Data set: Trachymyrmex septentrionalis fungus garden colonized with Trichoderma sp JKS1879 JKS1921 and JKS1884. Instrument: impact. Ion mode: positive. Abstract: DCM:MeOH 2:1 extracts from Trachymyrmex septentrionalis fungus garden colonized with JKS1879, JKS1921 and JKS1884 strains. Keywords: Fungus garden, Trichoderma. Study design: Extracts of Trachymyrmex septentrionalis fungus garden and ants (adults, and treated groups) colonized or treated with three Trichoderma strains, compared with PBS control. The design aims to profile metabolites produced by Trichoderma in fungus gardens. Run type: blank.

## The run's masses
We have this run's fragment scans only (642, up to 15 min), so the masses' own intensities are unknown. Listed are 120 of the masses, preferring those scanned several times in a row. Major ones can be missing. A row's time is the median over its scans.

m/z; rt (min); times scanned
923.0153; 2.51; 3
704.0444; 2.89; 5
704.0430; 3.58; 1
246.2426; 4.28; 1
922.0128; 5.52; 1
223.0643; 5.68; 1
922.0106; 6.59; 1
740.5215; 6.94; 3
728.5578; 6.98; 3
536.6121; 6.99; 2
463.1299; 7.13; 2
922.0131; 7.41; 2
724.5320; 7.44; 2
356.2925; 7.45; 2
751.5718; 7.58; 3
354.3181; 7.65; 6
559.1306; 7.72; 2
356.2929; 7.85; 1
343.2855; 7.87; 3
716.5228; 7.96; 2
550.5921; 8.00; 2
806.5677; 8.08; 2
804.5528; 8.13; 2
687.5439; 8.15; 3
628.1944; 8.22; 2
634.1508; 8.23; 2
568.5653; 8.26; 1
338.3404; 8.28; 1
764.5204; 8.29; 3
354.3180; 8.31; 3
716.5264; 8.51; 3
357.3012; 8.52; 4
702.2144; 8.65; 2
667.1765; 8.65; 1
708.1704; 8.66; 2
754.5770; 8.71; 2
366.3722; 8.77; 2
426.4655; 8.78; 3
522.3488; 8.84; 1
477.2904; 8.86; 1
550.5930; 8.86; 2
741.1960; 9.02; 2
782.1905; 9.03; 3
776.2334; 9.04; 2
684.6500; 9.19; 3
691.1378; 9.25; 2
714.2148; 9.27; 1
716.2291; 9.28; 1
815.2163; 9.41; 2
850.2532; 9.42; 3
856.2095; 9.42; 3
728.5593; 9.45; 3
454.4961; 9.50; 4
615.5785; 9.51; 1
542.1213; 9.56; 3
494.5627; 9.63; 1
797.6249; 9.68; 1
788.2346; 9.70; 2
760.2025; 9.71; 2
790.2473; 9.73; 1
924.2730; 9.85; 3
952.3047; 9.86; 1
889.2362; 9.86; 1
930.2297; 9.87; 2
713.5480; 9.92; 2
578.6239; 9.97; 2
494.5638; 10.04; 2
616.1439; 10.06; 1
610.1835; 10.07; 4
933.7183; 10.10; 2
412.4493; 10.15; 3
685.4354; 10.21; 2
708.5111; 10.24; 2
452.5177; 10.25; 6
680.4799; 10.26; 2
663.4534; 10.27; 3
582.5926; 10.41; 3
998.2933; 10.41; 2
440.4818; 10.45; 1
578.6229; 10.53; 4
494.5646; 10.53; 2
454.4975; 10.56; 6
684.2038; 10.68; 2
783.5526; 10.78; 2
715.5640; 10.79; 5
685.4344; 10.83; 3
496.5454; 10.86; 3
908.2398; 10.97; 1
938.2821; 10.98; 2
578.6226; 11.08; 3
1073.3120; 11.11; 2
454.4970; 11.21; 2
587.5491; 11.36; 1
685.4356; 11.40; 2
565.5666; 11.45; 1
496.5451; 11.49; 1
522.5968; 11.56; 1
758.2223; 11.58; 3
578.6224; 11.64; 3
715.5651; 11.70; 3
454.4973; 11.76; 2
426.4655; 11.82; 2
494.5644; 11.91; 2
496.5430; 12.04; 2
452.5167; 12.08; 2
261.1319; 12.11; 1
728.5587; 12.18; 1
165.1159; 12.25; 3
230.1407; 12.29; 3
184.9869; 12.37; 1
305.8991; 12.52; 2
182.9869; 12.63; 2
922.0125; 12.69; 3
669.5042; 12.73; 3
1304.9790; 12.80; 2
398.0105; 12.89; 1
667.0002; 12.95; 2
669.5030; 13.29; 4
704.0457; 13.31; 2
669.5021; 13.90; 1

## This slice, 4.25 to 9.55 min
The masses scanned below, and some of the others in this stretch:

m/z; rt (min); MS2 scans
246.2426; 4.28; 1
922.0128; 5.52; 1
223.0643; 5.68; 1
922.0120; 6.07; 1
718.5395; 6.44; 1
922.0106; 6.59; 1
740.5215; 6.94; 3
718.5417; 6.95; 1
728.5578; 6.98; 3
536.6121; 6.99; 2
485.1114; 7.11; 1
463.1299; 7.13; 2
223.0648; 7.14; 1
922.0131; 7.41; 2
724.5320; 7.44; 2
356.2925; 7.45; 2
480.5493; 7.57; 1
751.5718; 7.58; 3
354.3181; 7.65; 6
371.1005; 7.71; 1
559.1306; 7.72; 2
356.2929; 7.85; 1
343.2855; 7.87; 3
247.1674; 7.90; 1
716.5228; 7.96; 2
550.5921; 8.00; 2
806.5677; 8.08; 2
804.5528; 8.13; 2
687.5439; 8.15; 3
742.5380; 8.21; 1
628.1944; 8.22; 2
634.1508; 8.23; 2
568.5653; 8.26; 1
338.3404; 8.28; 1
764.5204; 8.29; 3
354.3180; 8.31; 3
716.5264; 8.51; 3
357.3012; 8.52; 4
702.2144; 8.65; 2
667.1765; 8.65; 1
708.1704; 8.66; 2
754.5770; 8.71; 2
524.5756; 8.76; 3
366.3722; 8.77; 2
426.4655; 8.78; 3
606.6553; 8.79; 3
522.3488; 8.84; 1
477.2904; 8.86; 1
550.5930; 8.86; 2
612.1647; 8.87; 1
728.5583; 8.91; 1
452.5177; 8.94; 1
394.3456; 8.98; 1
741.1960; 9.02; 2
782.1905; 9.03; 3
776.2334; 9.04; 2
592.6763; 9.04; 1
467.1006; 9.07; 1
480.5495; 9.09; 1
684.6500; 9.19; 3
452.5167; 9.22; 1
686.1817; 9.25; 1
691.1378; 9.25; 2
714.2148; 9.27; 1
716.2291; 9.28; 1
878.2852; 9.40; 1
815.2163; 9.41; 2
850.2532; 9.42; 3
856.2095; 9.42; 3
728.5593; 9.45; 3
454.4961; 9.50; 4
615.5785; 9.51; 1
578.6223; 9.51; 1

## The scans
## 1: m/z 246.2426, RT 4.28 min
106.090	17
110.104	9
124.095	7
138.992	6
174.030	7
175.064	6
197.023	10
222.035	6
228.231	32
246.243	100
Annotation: Likely formula C14H31NO2 ([M+H]+, ion C14H32NO2+).

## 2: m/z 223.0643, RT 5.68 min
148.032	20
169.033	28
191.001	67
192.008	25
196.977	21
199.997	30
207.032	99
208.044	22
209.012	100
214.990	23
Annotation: Likely metal adduct ion. Confidence 0.67.

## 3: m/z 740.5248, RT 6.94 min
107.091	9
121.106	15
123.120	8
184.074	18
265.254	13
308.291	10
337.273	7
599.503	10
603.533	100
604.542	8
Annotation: Tentative composition C39H76NNaO8P+. Confidence 0.86. Likely class: Glycerophospholipids. Another ion of the same compound would help confirm this.
Fragment ions: 265.254: C18H33O+; 599.503: C37H68NaO4+; 603.533: C37H72NaO4+

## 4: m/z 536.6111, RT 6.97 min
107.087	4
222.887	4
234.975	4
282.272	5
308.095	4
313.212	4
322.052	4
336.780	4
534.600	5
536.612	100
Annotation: Tentative composition C37H78N+.

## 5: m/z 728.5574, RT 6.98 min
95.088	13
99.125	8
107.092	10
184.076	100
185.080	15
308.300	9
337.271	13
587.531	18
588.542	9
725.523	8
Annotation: Tentative composition C41H79NO7P+. Confidence 0.76. Likely class: Glycerophospholipids.
Fragment ions: 184.076: C12H10NO+

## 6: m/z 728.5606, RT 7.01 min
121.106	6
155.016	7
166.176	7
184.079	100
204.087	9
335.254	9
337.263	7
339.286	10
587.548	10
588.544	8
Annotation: Tentative composition C41H79NO7P+. Some main peaks are unassigned, so the spectrum may be mixed.

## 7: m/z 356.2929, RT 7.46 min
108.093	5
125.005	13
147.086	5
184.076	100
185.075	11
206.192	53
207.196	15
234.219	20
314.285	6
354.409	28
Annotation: Ranked ion formulas (unconfirmed): C24H38NO+ 0.41. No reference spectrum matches.

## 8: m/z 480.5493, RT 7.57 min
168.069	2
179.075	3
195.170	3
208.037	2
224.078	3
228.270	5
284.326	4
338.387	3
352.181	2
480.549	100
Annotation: Tentative composition C33H70N+.

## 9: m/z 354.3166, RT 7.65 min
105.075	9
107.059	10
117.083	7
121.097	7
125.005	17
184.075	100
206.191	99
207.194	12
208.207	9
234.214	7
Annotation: By mass alone: 121.097 C4H13N2O2+. No formula scored well. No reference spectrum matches.

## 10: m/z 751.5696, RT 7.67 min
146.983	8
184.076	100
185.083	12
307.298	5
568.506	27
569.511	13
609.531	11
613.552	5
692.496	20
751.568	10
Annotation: A weak lead: SM 38:4;O3, C43H81N2O7P, [M+H-H2O]+. Confidence 0.58.

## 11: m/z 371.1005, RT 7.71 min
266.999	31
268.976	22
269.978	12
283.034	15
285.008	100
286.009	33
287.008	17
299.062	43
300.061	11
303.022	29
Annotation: Likely siloxane background ion. Confidence 0.95.

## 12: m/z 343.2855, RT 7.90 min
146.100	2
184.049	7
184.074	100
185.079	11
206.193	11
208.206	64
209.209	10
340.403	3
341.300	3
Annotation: Ranked ion formulas (unconfirmed): C21H35N4+ 0.10. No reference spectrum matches.

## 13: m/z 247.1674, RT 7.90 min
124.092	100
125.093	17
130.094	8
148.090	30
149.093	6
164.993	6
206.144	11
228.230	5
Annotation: Tentative composition C12H19N6+. This spectrum alone may not be enough to confirm it. Some main peaks are unassigned, so the spectrum may be mixed.

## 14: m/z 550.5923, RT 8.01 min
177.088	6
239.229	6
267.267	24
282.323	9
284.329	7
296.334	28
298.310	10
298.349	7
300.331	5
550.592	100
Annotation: Tentative composition C37H76NO+.

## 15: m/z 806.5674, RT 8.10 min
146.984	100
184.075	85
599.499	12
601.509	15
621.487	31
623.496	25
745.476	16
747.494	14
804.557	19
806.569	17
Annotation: Likely formula C46H80NO8P ([M+H]+, ion C46H81NO8P+). Confidence 0.76. Likely class: Glycerophospholipids. A better scan would help confirm this.
Fragment ions: 146.984: C4H4O4P+; 806.569: C46H81NO8P+ (precursor)

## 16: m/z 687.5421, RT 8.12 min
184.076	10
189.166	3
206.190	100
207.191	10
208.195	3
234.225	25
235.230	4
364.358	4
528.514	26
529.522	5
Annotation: Probably PE-Cer 36:2;O2, C38H75N2O6P, as [M+H]+. Confidence 0.80.
Fragment ions: 184.076: C12H10NO+; 206.190: C14H24N+

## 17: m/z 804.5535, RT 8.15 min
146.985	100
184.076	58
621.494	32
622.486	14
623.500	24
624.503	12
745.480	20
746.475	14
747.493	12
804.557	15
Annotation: A weak lead: PC 38:7, C46H78NO8P, [M+H]+. Confidence 0.63.
Fragment ions: 146.985: C4H4O4P+; 184.076: C12H10NO+; 745.480: C43H70O8P+ loss of C3H9N; 746.475: C42H69NO8P+ loss of C4H10; 747.493: C42H70NO8P+•; 804.557: C46H79NO8P+ (precursor)

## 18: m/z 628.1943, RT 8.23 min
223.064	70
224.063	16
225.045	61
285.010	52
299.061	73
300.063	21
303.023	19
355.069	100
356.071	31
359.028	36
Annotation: Likely siloxane background ion. Confidence 0.95.

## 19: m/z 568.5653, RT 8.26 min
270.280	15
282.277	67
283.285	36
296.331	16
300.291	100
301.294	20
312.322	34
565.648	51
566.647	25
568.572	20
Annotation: Likely formula C36H73NO3 ([M+H]+, ion C36H74NO3+).

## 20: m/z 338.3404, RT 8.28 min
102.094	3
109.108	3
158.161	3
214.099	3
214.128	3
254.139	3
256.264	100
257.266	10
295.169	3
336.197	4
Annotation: [M+H]+ of C22H43NO; a weak lead is N-cyclohexylhexadecanamide, CCCCCCCCCCCCCCCC(=O)NC1CCCCC1 or something close to it. A better scan would help confirm this. Confidence 0.69.
Fragment ions: 256.264: C16H34NO+ loss of C6H10

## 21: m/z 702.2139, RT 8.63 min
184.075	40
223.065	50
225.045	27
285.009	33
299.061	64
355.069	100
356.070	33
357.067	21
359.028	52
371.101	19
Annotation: Likely siloxane background ion. Confidence 0.95.

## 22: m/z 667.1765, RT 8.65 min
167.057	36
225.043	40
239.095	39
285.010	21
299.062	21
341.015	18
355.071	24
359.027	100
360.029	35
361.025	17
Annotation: Likely siloxane background ion. Confidence 0.95.

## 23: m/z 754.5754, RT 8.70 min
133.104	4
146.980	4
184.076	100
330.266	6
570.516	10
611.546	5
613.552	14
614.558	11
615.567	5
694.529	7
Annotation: Tentative composition C43H81NO7P+. Confidence 0.70. Likely class: Glycerophospholipids.
Fragment ions: 330.266: C18H36NO4+; 611.546: C41H71O3+

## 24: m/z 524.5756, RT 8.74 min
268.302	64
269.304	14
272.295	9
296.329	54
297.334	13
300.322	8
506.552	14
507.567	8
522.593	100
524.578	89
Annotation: Likely formula C35H73NO ([M+H]+, ion C35H74NO+).

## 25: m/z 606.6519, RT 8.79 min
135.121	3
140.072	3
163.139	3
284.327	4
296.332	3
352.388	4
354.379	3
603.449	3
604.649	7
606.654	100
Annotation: Tentative composition C41H84NO+. A better scan would help confirm this.

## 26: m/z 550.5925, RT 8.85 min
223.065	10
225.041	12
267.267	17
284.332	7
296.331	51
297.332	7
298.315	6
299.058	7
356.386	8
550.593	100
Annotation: Tentative composition C37H76NO+.

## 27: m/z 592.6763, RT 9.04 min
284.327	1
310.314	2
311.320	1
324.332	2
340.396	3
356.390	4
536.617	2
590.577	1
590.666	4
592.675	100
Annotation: Tentative composition C41H86N+.

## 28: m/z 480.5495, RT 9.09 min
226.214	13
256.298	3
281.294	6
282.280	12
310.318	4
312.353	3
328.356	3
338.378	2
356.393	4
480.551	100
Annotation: Tentative composition C33H70N+. A better scan would help confirm this.

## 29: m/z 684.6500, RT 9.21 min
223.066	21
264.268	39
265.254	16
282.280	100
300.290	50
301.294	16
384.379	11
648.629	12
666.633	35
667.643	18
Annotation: A weak lead: Cer 42:0;O4, C42H85NO5, [M+H]+. Confidence 0.51.
Fragment ions: 264.268: C18H34N+; 265.254: C18H33O+; 282.280: C18H36NO+; 300.290: C18H38NO2+; 648.629: C42H82NO3+ loss of 2 H2O

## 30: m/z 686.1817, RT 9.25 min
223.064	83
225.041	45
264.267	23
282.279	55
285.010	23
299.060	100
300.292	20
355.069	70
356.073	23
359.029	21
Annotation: Likely siloxane background ion. Confidence 0.95.

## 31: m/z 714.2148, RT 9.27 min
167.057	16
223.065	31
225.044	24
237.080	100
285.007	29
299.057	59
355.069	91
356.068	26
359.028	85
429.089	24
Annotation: Likely siloxane background ion. Confidence 0.95.

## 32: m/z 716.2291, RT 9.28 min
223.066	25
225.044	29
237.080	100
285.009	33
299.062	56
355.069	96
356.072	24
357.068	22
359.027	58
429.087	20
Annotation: Likely siloxane background ion. Confidence 0.95.

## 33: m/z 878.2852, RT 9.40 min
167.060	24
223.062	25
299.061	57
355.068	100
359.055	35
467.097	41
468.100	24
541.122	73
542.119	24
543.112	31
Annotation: Likely siloxane background ion. A better scan would help confirm this. Confidence 0.93.

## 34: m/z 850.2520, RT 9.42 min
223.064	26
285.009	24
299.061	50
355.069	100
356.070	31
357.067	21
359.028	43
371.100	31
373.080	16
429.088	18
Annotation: Likely siloxane background ion. Confidence 0.95.

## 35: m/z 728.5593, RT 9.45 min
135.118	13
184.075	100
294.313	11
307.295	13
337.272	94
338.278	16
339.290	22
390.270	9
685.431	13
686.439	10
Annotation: The ion is C41H79NO7P+.

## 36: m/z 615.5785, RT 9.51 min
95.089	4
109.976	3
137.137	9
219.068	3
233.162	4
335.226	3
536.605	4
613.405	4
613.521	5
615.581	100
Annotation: The ion is C38H76N2NaO2+. Another ion of the same compound would help confirm this.

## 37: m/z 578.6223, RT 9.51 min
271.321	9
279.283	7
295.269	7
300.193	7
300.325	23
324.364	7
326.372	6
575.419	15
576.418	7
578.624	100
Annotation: Tentative composition C39H80NO+.

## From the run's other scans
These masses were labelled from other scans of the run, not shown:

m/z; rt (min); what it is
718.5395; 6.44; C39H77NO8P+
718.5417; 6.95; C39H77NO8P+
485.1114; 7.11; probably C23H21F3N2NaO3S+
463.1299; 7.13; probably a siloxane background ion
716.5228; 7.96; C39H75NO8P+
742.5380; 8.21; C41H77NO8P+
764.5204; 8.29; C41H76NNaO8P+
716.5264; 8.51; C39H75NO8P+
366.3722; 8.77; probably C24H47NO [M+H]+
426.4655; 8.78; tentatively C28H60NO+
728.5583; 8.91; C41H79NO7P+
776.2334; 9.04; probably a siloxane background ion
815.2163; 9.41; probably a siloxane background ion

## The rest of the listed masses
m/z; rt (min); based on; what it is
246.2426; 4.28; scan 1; probably C14H31NO2 [M+H]+
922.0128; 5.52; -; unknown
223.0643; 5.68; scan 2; probably a metal adduct ion
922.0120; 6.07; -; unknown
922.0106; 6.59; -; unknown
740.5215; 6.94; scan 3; tentatively C39H76NNaO8P+
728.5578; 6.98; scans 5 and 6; tentatively C41H79NO7P+
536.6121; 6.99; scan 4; tentatively C37H78N+
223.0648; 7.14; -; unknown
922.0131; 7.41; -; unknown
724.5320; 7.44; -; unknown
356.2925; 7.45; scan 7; unknown
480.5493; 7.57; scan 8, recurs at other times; tentatively C33H70N+ (perhaps background, or a peak's tail)
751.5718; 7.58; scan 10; tentatively SM 38:4;O3, C43H81N2O7P [M+H-H2O]+
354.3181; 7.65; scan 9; unknown
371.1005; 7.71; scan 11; probably a siloxane background ion
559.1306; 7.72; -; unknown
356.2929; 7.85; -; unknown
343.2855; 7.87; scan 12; unknown
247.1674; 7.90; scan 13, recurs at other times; tentatively C12H19N6+ (the spectrum may be mixed) (perhaps background, or a peak's tail)
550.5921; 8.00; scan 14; tentatively C37H76NO+
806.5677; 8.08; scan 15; probably C46H80NO8P [M+H]+
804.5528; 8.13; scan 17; tentatively PC 38:7, C46H78NO8P [M+H]+
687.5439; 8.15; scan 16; likely PE-Cer 36:2;O2, C38H75N2O6P [M+H]+
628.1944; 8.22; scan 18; probably a siloxane background ion
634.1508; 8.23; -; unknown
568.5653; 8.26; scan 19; probably C36H73NO3 [M+H]+
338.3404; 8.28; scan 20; tentatively N-cyclohexylhexadecanamide or an isomer, C22H43NO [M+H]+, usually a lab contaminant
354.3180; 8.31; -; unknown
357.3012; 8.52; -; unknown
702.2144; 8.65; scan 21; probably a siloxane background ion
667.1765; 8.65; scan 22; probably a siloxane background ion
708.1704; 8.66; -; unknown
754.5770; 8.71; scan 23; tentatively C43H81NO7P+
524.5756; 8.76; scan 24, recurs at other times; probably C35H73NO [M+H]+ (perhaps background, or a peak's tail)
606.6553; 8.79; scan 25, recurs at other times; tentatively C41H84NO+ (perhaps background, or a peak's tail)
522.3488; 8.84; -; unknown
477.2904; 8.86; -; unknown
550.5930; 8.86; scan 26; tentatively C37H76NO+
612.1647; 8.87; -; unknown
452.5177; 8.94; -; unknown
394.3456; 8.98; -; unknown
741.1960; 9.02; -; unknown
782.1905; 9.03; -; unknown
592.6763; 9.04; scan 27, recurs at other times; tentatively C41H86N+ (perhaps background, or a peak's tail)
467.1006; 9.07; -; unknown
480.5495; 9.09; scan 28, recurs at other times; tentatively C33H70N+ (perhaps background, or a peak's tail)
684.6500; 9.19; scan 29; tentatively Cer 42:0;O4, C42H85NO5 [M+H]+
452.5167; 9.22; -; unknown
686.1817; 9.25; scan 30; probably a siloxane background ion
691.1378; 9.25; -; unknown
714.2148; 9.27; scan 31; probably a siloxane background ion
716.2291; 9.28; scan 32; probably a siloxane background ion
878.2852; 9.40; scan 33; probably a siloxane background ion
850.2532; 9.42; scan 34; probably a siloxane background ion
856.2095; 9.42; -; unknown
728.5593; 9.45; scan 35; probably C41H79NO7P+
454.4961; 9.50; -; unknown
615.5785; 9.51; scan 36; probably C38H76N2NaO2+
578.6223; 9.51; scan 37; tentatively C39H80NO+